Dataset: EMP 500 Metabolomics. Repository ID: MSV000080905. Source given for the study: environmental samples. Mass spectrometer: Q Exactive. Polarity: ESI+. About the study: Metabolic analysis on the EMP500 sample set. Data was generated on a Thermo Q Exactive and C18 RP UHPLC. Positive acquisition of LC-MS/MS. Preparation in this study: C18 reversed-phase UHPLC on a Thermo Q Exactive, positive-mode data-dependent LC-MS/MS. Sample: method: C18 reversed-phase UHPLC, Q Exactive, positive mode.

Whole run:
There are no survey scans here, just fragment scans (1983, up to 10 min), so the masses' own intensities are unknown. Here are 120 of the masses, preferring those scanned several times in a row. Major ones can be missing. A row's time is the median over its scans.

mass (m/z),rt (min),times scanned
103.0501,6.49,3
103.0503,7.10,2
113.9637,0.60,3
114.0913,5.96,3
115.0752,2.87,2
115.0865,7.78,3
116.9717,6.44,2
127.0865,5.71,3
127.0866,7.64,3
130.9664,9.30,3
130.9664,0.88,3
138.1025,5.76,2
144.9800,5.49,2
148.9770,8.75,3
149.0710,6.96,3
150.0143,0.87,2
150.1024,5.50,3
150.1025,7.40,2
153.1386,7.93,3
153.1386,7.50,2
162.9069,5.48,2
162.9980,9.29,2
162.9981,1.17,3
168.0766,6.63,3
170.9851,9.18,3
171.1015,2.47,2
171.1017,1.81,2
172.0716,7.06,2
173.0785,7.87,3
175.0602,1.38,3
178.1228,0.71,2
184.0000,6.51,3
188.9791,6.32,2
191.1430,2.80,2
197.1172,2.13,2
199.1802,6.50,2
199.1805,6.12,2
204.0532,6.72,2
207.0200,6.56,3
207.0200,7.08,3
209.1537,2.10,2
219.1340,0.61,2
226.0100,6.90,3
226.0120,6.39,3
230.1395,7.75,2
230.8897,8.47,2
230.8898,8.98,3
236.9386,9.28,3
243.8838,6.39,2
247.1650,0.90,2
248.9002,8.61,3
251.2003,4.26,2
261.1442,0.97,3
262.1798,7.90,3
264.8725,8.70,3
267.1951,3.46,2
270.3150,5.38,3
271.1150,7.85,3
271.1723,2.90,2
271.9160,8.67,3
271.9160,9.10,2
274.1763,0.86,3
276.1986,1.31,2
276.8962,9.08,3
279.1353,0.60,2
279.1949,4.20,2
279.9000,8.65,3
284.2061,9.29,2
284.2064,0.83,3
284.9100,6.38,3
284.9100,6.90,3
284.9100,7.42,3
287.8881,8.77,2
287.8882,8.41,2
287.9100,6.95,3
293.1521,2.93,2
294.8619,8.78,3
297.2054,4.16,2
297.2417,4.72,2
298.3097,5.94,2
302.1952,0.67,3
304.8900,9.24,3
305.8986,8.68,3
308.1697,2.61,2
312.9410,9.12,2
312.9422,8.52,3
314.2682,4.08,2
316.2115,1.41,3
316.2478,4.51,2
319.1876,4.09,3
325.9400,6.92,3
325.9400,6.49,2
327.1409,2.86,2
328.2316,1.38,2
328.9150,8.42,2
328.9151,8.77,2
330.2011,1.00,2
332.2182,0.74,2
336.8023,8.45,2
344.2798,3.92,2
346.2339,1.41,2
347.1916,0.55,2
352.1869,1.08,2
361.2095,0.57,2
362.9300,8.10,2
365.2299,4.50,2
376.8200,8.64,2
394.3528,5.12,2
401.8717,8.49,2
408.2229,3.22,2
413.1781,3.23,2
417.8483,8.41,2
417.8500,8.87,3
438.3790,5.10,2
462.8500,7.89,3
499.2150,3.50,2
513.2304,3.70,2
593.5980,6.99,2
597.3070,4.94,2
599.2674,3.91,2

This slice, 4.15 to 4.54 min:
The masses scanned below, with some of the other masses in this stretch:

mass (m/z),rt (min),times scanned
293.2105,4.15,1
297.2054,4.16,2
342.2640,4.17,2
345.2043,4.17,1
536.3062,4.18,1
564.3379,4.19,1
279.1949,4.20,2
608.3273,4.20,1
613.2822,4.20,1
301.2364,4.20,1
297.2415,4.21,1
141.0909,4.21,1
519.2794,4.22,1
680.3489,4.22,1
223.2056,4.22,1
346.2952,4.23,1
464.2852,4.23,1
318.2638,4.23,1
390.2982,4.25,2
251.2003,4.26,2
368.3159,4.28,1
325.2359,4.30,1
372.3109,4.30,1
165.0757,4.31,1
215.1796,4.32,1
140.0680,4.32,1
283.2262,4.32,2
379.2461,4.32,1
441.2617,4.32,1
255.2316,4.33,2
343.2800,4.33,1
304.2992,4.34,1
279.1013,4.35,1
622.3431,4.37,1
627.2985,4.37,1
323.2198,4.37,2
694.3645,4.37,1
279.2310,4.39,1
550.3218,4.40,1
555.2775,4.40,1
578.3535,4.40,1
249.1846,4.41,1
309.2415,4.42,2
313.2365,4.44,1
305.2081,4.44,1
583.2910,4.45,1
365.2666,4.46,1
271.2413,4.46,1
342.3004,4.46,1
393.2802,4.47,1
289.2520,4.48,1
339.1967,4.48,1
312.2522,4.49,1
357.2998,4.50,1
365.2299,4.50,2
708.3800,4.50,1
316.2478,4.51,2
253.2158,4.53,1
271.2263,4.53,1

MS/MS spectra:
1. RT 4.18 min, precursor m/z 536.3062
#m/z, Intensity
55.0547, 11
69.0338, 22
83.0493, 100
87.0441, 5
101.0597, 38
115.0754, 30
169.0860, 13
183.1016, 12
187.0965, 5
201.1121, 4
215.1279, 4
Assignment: Likely formula C25H42O11 ([M+NH4]+, ion C25H46NO11+). Class: Carboxylic acids and derivatives.
Peak formulas, by exact mass: 215.1279 C11H19O4+ | 201.1121 C10H17O4+ | 187.0965 C9H15O4+ | 183.1016 C10H15O3+ | 169.0860 C9H13O3+ | 115.0754 C6H11O2+ | 101.0597 C5H9O2+ | 87.0441 C4H7O2+ | 83.0493 C5H7O+ | 69.0338 C4H5O+ | 55.0547 C4H7+

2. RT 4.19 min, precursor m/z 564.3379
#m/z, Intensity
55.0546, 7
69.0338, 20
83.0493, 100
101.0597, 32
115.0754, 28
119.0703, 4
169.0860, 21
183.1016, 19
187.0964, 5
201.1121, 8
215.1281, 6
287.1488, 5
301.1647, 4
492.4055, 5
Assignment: Likely formula C27H46O11 ([M+NH4]+, ion C27H50NO11+). Class: Carboxylic acids and derivatives.
Peak formulas, by exact mass: 301.1647 C15H25O6+ | 287.1488 C14H23O6+ | 215.1281 C11H19O4+ | 201.1121 C10H17O4+ | 187.0964 C9H15O4+ | 183.1016 C10H15O3+ | 169.0860 C9H13O3+ | 119.0703 C5H11O3+ | 115.0754 C6H11O2+ | 101.0597 C5H9O2+ | 83.0493 C5H7O+ | 69.0338 C4H5O+ | 55.0546 C4H7+

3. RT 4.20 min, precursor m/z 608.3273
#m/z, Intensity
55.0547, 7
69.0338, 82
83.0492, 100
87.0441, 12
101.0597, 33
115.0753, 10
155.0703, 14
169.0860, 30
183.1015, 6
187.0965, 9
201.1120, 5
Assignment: Likely formula C28H46O13 ([M+NH4]+, ion C28H50NO13+). Class: Carboxylic acids and derivatives.
Peak formulas, by exact mass: 201.1120 C10H17O4+ | 187.0965 C9H15O4+ | 183.1015 C10H15O3+ | 169.0860 C9H13O3+ | 155.0703 C8H11O3+ | 115.0753 C6H11O2+ | 101.0597 C5H9O2+ | 87.0441 C4H7O2+ | 83.0492 C5H7O+ | 69.0338 C4H5O+ | 55.0547 C4H7+

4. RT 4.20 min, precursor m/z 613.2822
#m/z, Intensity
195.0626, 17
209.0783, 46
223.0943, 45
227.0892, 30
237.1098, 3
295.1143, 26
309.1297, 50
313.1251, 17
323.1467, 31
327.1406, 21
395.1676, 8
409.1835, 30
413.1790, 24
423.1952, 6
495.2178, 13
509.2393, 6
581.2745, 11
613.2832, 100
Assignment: Elutes with scan 3, and the two masses fit one molecule, C28H46O13, as [M+NH4]+ there and [M+Na]+ here. That would make the ion C28H46NaO13+.
Peak formulas, by exact mass: 613.2832 precursor | 509.2393 C26H37O10+ | 495.2178 C23H36NaO10+ loss of C5H10O3 | 409.1835 C19H30NaO8+ | 395.1676 C18H28NaO8+ | 327.1406 C14H24NaO7+ | 323.1467 C15H24NaO6+ | 313.1251 C13H22NaO7+ | 309.1297 C14H22NaO6+ | 295.1143 C13H20NaO6+ | 237.1098 C11H18NaO4+ | 227.0892 C9H16NaO5+ | 223.0943 C10H16NaO4+ | 209.0783 C9H14NaO4+ | 195.0626 C8H12NaO4+

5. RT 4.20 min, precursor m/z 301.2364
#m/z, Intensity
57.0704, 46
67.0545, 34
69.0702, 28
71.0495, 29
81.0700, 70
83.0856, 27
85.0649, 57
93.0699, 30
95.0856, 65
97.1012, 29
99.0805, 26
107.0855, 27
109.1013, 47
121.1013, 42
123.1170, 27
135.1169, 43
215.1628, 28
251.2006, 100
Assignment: Likely formula C17H32O4 ([M+H]+, ion C17H33O4+).
Peak formulas, by exact mass: 251.2006 C16H27O2+ | 135.1169 C10H15+ | 123.1170 C9H15+ loss of C8H18O4 | 121.1013 C9H13+ | 109.1013 C8H13+ loss of C9H20O4 | 107.0855 C8H11+ | 99.0805 C6H11O+ | 97.1012 C7H13+ | 95.0856 C7H11+ | 93.0699 C7H9+ | 85.0649 C5H9O+ | 83.0856 C6H11+ | 81.0700 C6H9+ | 71.0495 C4H7O+ | 69.0702 C5H9+ | 67.0545 C5H7+ | 57.0704 C4H9+

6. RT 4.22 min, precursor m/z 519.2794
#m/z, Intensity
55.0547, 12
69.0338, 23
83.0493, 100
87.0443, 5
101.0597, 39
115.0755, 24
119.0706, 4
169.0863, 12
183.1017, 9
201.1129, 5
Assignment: Appears at about the same time as scan 1, and the two masses fit one molecule, C25H42O11, as [M+NH4]+ there and [M+H]+ here. So this ion is probably C25H43O11+.
Peak formulas, by exact mass: 201.1129 C10H17O4+ | 183.1017 C10H15O3+ | 169.0863 C9H13O3+ | 119.0706 C5H11O3+ | 115.0755 C6H11O2+ | 101.0597 C5H9O2+ | 87.0443 C4H7O2+ | 83.0493 C5H7O+ | 69.0338 C4H5O+ | 55.0547 C4H7+

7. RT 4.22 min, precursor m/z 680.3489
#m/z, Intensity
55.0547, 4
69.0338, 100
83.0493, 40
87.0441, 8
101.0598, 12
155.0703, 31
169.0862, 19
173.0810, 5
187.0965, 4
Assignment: Likely formula C31H50O15 ([M+NH4]+, ion C31H54NO15+). Class: Carboxylic acids and derivatives.
Peak formulas, by exact mass: 187.0965 C9H15O4+ | 173.0810 C8H13O4+ | 169.0862 C9H13O3+ | 155.0703 C8H11O3+ | 101.0598 C5H9O2+ | 87.0441 C4H7O2+ | 83.0493 C5H7O+ | 69.0338 C4H5O+ | 55.0547 C4H7+

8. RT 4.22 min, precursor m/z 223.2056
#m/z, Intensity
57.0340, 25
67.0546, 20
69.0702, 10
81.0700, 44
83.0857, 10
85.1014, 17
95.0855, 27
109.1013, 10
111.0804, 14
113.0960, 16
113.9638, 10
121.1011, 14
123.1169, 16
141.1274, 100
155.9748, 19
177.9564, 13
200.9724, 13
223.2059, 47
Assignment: The ion is C15H27O+.
Peak formulas, by exact mass: 223.2059 precursor | 141.1274 C9H17O+ loss of C6H10 | 123.1169 C9H15+ loss of C6H12O | 121.1011 C9H13+ loss of C6H14O | 113.0960 C7H13O+ loss of C8H14 | 111.0804 C7H11O+ loss of C8H16 | 109.1013 C8H13+ loss of C7H14O | 95.0855 C7H11+ loss of C8H16O | 85.1014 C6H13+ loss of C9H14O | 83.0857 C6H11+ loss of C9H16O | 81.0700 C6H9+ loss of C9H18O | 69.0702 C5H9+ loss of C10H18O | 67.0546 C5H7+ loss of C10H20O | 57.0340 C3H5O+ loss of C12H22

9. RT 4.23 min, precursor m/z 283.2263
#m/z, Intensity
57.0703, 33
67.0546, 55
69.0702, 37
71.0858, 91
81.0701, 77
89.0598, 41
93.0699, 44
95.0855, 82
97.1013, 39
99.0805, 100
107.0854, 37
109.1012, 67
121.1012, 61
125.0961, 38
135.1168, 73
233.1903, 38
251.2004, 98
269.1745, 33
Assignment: Level 3: related to FA 18:3;O, with -C (-12.0000 Da). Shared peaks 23, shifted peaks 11. Ion C17H31O3+, neutral C17H30O3. The formula is firmer than the structure.
Peak formulas, by exact mass: 135.1168 C10H15+ loss of C7H16O3 | 125.0961 C8H13O+ loss of C9H18O2 | 121.1012 C9H13+ loss of C8H18O3 | 109.1012 C8H13+ loss of C9H18O3 | 107.0854 C8H11+ loss of C9H20O3 | 99.0805 C6H11O+ loss of C11H20O2 | 97.1013 C7H13+ loss of C10H18O3 | 95.0855 C7H11+ loss of C10H20O3 | 93.0699 C7H9+ loss of C10H22O3 | 81.0701 C6H9+ | 71.0858 C5H11+ | 69.0702 C5H9+ | 67.0546 C5H7+ | 57.0703 C4H9+

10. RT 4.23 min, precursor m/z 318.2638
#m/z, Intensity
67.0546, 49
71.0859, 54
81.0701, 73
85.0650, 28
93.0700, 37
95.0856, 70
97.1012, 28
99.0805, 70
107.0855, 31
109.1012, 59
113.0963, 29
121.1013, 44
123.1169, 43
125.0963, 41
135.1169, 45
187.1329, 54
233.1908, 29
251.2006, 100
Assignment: Appears at about the same time as scan 5, and together they fit one molecule, C17H32O4, as [M+H]+ there and [M+NH4]+ here. So this ion is probably C17H36NO4+.
Peak formulas, by exact mass: 251.2006 C16H27O2+ | 233.1908 C16H25O+ | 187.1329 C10H19O3+ loss of C7H17NO | 135.1169 C10H15+ | 125.0963 C8H13O+ | 123.1169 C9H15+ | 121.1013 C9H13+ | 113.0963 C7H13O+ | 109.1012 C8H13+ | 107.0855 C8H11+ | 99.0805 C6H11O+ | 97.1012 C7H13+ | 95.0856 C7H11+ | 93.0700 C7H9+ | 85.0650 C5H9O+ | 81.0701 C6H9+ | 71.0859 C5H11+ | 67.0546 C5H7+

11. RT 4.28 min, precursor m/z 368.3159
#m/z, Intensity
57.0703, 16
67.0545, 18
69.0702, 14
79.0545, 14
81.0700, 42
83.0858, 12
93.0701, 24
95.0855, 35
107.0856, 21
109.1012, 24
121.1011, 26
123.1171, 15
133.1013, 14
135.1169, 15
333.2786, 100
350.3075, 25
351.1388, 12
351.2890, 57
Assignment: The ion is C22H42NO3+.
Peak formulas, by exact mass: 351.2890 C22H39O3+ loss of NH3 | 350.3075 C22H40NO2+ loss of H2O | 333.2786 C22H37O2+ loss of H2O + NH3 | 135.1169 C10H15+ | 133.1013 C10H13+ | 123.1171 C9H15+ | 121.1011 C9H13+ | 109.1012 C8H13+ | 107.0856 C8H11+ | 95.0855 C7H11+ | 93.0701 C7H9+ | 83.0858 C6H11+ | 81.0700 C6H9+ | 79.0545 C6H7+ | 69.0702 C5H9+ | 67.0545 C5H7+ | 57.0703 C4H9+

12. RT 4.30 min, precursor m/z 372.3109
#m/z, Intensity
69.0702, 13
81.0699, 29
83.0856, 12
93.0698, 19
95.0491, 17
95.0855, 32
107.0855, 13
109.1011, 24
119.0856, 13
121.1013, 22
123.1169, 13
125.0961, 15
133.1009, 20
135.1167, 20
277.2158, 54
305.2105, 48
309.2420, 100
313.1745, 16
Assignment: Best ion formula, uncertain: C21H42NO4+.
Peak formulas, by exact mass: 309.2420 C19H33O3+ | 277.2158 C18H29O2+ | 135.1167 C10H15+ | 133.1009 C10H13+ | 125.0961 C8H13O+ | 123.1169 C9H15+ | 121.1013 C9H13+ | 119.0856 C9H11+ | 109.1011 C8H13+ | 107.0855 C8H11+ | 95.0855 C7H11+ | 95.0491 C6H7O+ | 93.0698 C7H9+ | 83.0856 C6H11+ | 81.0699 C6H9+ | 69.0702 C5H9+

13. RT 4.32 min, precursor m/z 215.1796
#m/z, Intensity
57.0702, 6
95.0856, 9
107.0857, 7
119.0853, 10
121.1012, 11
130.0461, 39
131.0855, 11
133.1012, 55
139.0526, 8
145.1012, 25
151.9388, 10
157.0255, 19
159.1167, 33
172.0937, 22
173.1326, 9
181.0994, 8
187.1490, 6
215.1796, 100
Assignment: The ion is C16H23+.
Peak formulas, by exact mass: 215.1796 precursor | 187.1490 C14H19+ loss of C2H4 | 173.1326 C13H17+ loss of C3H6 | 159.1167 C12H15+ loss of C4H8 | 145.1012 C11H13+ loss of C5H10 | 133.1012 C10H13+ loss of C6H10 | 131.0855 C10H11+ loss of C6H12 | 121.1012 C9H13+ loss of C7H10 | 119.0853 C9H11+ loss of C7H12 | 107.0857 C8H11+ loss of C8H12 | 95.0856 C7H11+ loss of C9H12 | 57.0702 C4H9+ loss of C12H14

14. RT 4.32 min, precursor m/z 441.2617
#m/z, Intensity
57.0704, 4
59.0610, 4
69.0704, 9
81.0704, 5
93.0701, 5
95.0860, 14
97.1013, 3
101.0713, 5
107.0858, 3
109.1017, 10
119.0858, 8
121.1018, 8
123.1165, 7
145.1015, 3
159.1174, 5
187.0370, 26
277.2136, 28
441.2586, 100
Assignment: Best ion formula, uncertain: C25H38NaO5+.
Peak formulas, by exact mass: 441.2586 precursor | 277.2136 C16H30NaO2+ loss of C9H8O3 | 187.0370 C9H8NaO3+ | 159.1174 C12H15+ | 145.1015 C11H13+ | 123.1165 C9H15+ | 121.1018 C9H13+ | 119.0858 C9H11+ | 109.1017 C8H13+ | 107.0858 C8H11+ | 97.1013 C7H13+ | 95.0860 C7H11+ | 93.0701 C7H9+ | 81.0704 C6H9+ | 69.0704 C5H9+ | 57.0704 C4H9+

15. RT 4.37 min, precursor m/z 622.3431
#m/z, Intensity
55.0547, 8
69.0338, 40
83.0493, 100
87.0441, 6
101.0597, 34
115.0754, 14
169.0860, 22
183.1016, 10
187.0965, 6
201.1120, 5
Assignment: Likely formula C29H48O13 ([M+NH4]+, ion C29H52NO13+). Class: Carboxylic acids and derivatives.
Peak formulas, by exact mass: 201.1120 C10H17O4+ | 187.0965 C9H15O4+ | 183.1016 C10H15O3+ | 169.0860 C9H13O3+ | 115.0754 C6H11O2+ | 101.0597 C5H9O2+ | 87.0441 C4H7O2+ | 83.0493 C5H7O+ | 69.0338 C4H5O+ | 55.0547 C4H7+

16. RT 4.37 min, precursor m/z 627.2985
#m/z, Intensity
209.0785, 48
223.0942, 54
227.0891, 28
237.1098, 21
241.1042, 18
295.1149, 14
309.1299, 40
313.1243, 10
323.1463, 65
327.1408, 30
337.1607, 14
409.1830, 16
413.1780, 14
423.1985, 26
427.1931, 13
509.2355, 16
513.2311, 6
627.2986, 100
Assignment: Elutes with scan 15, and together they fit one molecule, C29H48O13, as [M+NH4]+ there and [M+Na]+ here. So this ion is probably C29H48NaO13+.
Peak formulas, by exact mass: 627.2986 precursor | 509.2355 C24H38NaO10+ loss of C5H10O3 | 427.1931 C19H32NaO9+ | 423.1985 C20H32NaO8+ | 413.1780 C18H30NaO9+ | 409.1830 C19H30NaO8+ | 327.1408 C14H24NaO7+ | 323.1463 C15H24NaO6+ | 309.1299 C14H22NaO6+ | 295.1149 C13H20NaO6+ | 241.1042 C10H18NaO5+ | 237.1098 C11H18NaO4+ | 227.0891 C9H16NaO5+ | 223.0942 C10H16NaO4+ | 209.0785 C9H14NaO4+

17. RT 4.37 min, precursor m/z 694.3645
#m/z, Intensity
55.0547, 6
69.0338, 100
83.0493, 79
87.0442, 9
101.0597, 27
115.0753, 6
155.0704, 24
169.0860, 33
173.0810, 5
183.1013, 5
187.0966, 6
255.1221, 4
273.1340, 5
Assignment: Likely formula C32H52O15 ([M+NH4]+, ion C32H56NO15+). Class: Carboxylic acids and derivatives.
Peak formulas, by exact mass: 273.1340 C13H21O6+ | 255.1221 C13H19O5+ | 187.0966 C9H15O4+ | 183.1013 C10H15O3+ | 173.0810 C8H13O4+ | 169.0860 C9H13O3+ | 155.0704 C8H11O3+ | 115.0753 C6H11O2+ | 101.0597 C5H9O2+ | 87.0442 C4H7O2+ | 83.0493 C5H7O+ | 69.0338 C4H5O+ | 55.0547 C4H7+

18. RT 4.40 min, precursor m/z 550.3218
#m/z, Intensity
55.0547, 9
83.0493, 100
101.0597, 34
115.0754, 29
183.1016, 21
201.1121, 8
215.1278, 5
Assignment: Likely formula C26H44O11 ([M+NH4]+, ion C26H48NO11+). Class: Carboxylic acids and derivatives.
Peak formulas, by exact mass: 215.1278 C11H19O4+ | 201.1121 C10H17O4+ | 183.1016 C10H15O3+ | 115.0754 C6H11O2+ | 101.0597 C5H9O2+ | 83.0493 C5H7O+ | 55.0547 C4H7+

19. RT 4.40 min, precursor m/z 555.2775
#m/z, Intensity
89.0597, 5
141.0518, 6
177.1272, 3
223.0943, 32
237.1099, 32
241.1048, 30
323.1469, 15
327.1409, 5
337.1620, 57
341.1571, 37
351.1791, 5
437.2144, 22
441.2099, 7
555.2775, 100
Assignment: Appears at about the same time as scan 18, and the two masses fit one molecule, C26H44O11, as [M+NH4]+ there and [M+Na]+ here. So this ion is probably C26H44NaO11+.
Peak formulas, by exact mass: 555.2775 precursor | 437.2144 C21H34NaO8+ loss of C5H10O3 | 341.1571 C15H26NaO7+ | 337.1620 C16H26NaO6+ | 327.1409 C14H24NaO7+ | 323.1469 C15H24NaO6+ | 241.1048 C10H18NaO5+ | 237.1099 C11H18NaO4+ | 223.0943 C10H16NaO4+ | 177.1272 C12H17O+ | 141.0518 C5H10NaO3+ | 89.0597 C4H9O2+

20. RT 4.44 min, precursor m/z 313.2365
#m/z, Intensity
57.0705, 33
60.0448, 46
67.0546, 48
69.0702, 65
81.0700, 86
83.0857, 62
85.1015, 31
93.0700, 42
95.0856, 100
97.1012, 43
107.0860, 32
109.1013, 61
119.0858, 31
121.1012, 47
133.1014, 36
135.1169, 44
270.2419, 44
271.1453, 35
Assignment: The ion is C18H33O4+.
Peak formulas, by exact mass: 135.1169 C10H15+ loss of C8H18O4 | 133.1014 C10H13+ | 121.1012 C9H13+ loss of C9H20O4 | 119.0858 C9H11+ | 109.1013 C8H13+ | 107.0860 C8H11+ | 97.1012 C7H13+ | 95.0856 C7H11+ | 93.0700 C7H9+ | 85.1015 C6H13+ | 83.0857 C6H11+ | 81.0700 C6H9+ | 69.0702 C5H9+ | 67.0546 C5H7+ | 57.0705 C4H9+

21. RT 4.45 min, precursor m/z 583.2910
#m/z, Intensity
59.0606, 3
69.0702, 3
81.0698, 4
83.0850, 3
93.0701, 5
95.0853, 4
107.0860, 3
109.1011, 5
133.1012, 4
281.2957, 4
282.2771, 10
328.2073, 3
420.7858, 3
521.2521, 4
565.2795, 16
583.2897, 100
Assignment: Precursor loses H2O to 565.2795. Fragments with one fitting formula: 133.1012 C10H13+, 109.1011 C8H13+, 107.0860 C8H11+, 95.0853 C7H11+, 93.0701 C7H9+, 83.0850 C6H11+, 81.0698 C6H9+, 69.0702 C5H9+, 59.0606 C2H7N2+. Ranked ion formulas (unconfirmed): C34H39N4O5+, score 0.18.

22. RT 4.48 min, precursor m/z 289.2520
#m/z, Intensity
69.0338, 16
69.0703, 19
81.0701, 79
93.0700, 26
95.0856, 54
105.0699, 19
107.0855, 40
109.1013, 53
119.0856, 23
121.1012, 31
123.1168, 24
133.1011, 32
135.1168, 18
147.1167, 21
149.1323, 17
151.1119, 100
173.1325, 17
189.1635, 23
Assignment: The ion is C20H33O+.
Peak formulas, by exact mass: 189.1635 C14H21+ loss of C6H12O | 173.1325 C13H17+ loss of C7H16O | 151.1119 C10H15O+ loss of C10H18 | 149.1323 C11H17+ loss of C9H16O | 147.1167 C11H15+ loss of C9H18O | 135.1168 C10H15+ loss of C10H18O | 133.1011 C10H13+ loss of C10H20O | 123.1168 C9H15+ loss of C11H18O | 121.1012 C9H13+ loss of C11H20O | 119.0856 C9H11+ loss of C11H22O | 109.1013 C8H13+ loss of C12H20O | 107.0855 C8H11+ loss of C12H22O | 105.0699 C8H9+ loss of C12H24O | 95.0856 C7H11+ loss of C13H22O | 93.0700 C7H9+ loss of C13H24O | 81.0701 C6H9+ | 69.0703 C5H9+ | 69.0338 C4H5O+

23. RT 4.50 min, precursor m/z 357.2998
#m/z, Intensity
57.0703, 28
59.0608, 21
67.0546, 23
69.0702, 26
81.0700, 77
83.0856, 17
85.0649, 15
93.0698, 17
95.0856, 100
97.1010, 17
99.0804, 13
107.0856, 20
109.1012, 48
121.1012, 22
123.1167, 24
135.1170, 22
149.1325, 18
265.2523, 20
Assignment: Lipid MG 18:1 (C21H40O4, [M+H]+); chains and positions are not fixed.
Peak formulas, by exact mass: 265.2523 C18H33O+ loss of C3H8O3 | 149.1325 C11H17+ | 135.1170 C10H15+ | 123.1167 C9H15+ | 121.1012 C9H13+ | 109.1012 C8H13+ | 107.0856 C8H11+ | 99.0804 C6H11O+ | 97.1010 C7H13+ | 95.0856 C7H11+ | 93.0698 C7H9+ | 85.0649 C5H9O+ | 83.0856 C6H11+ | 81.0700 C6H9+ | 69.0702 C5H9+ | 67.0546 C5H7+ | 57.0703 C4H9+

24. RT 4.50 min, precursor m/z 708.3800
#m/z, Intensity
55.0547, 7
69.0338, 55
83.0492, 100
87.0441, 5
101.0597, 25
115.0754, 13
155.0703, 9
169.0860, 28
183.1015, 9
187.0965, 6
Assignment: Likely formula C33H54O15 ([M+NH4]+, ion C33H58NO15+). Class: Carboxylic acids and derivatives.
Peak formulas, by exact mass: 187.0965 C9H15O4+ | 183.1015 C10H15O3+ | 169.0860 C9H13O3+ | 155.0703 C8H11O3+ | 115.0754 C6H11O2+ | 101.0597 C5H9O2+ | 87.0441 C4H7O2+ | 83.0492 C5H7O+ | 69.0338 C4H5O+ | 55.0547 C4H7+

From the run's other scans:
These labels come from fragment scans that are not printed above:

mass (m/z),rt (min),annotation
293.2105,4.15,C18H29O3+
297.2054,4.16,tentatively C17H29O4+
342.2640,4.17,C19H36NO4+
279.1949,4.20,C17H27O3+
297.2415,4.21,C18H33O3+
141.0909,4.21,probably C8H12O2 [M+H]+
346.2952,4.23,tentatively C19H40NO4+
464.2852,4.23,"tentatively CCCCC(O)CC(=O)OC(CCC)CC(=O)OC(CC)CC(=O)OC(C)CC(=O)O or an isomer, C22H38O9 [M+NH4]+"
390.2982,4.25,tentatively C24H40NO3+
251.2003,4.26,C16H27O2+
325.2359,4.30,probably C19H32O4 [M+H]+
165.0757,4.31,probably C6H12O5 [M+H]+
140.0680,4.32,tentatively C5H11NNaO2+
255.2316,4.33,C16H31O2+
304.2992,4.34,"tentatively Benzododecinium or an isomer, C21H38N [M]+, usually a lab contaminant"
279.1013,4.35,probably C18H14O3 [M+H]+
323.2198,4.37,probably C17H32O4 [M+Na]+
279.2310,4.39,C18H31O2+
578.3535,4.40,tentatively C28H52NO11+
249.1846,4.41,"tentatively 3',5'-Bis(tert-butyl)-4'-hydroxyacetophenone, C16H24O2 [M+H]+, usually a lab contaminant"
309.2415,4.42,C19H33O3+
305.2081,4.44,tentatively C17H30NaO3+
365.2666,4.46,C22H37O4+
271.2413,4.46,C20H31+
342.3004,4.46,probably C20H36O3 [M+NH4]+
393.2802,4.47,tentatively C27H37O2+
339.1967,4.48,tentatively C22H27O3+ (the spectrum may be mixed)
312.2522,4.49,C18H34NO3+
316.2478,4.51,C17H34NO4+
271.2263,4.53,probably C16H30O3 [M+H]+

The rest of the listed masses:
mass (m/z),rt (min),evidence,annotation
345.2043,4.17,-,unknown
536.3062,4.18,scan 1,probably C25H42O11 [M+NH4]+
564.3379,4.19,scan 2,probably C27H46O11 [M+NH4]+
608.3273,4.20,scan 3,probably C28H46O13 [M+NH4]+
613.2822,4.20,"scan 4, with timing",probably [M+Na]+ of the molecule that gives 608.3273 (C28H46O13)
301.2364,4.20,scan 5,probably C17H32O4 [M+H]+
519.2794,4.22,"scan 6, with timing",probably [M+H]+ of the molecule that gives 536.3062 (C25H42O11)
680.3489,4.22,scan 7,probably C31H50O15 [M+NH4]+
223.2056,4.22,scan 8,C15H27O+
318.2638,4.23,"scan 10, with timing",probably [M+NH4]+ of the molecule that gives 301.2364 (C17H32O4)
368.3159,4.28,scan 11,C22H42NO3+
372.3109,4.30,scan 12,tentatively C21H42NO4+
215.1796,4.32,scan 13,C16H23+
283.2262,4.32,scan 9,C17H31O3+
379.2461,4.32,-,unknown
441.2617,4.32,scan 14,tentatively C25H38NaO5+
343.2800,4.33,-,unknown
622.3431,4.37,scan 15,probably C29H48O13 [M+NH4]+
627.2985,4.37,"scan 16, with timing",probably [M+Na]+ of the molecule that gives 622.3431 (C29H48O13)
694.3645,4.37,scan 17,probably C32H52O15 [M+NH4]+
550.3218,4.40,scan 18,probably C26H44O11 [M+NH4]+
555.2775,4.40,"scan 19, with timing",probably [M+Na]+ of the molecule that gives 550.3218 (C26H44O11)
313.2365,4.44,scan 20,C18H33O4+
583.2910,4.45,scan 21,unknown
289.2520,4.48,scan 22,C20H33O+
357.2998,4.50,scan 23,"MG 18:1, C21H40O4 [M+H]+"
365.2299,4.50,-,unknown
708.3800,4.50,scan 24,probably C33H54O15 [M+NH4]+
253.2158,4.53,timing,probably [M+H-H2O]+ of the molecule that gives 271.2263 (C16H30O3)

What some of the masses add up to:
- At 4.18 min, 2 masses probably come from one molecule, C25H42O11: 536.3062 [M+NH4]+ and 519.2794 [M+H]+.
- At 4.20 min, 2 masses probably come from one molecule, C28H46O13: 608.3273 [M+NH4]+ and 613.2822 [M+Na]+.
- At 4.20 min, 2 masses probably come from one molecule, C17H32O4: 301.2364 [M+H]+ and 318.2638 [M+NH4]+.
- At 4.37 min, 2 masses probably come from one molecule, C29H48O13: 622.3431 [M+NH4]+ and 627.2985 [M+Na]+.
- At 4.40 min, 2 masses probably come from one molecule, C26H44O11: 550.3218 [M+NH4]+ and 555.2775 [M+Na]+.
- At 4.53 min, 2 masses probably come from one molecule, C16H30O3: 271.2263 [M+H]+ and 253.2158 [M+H-H2O]+.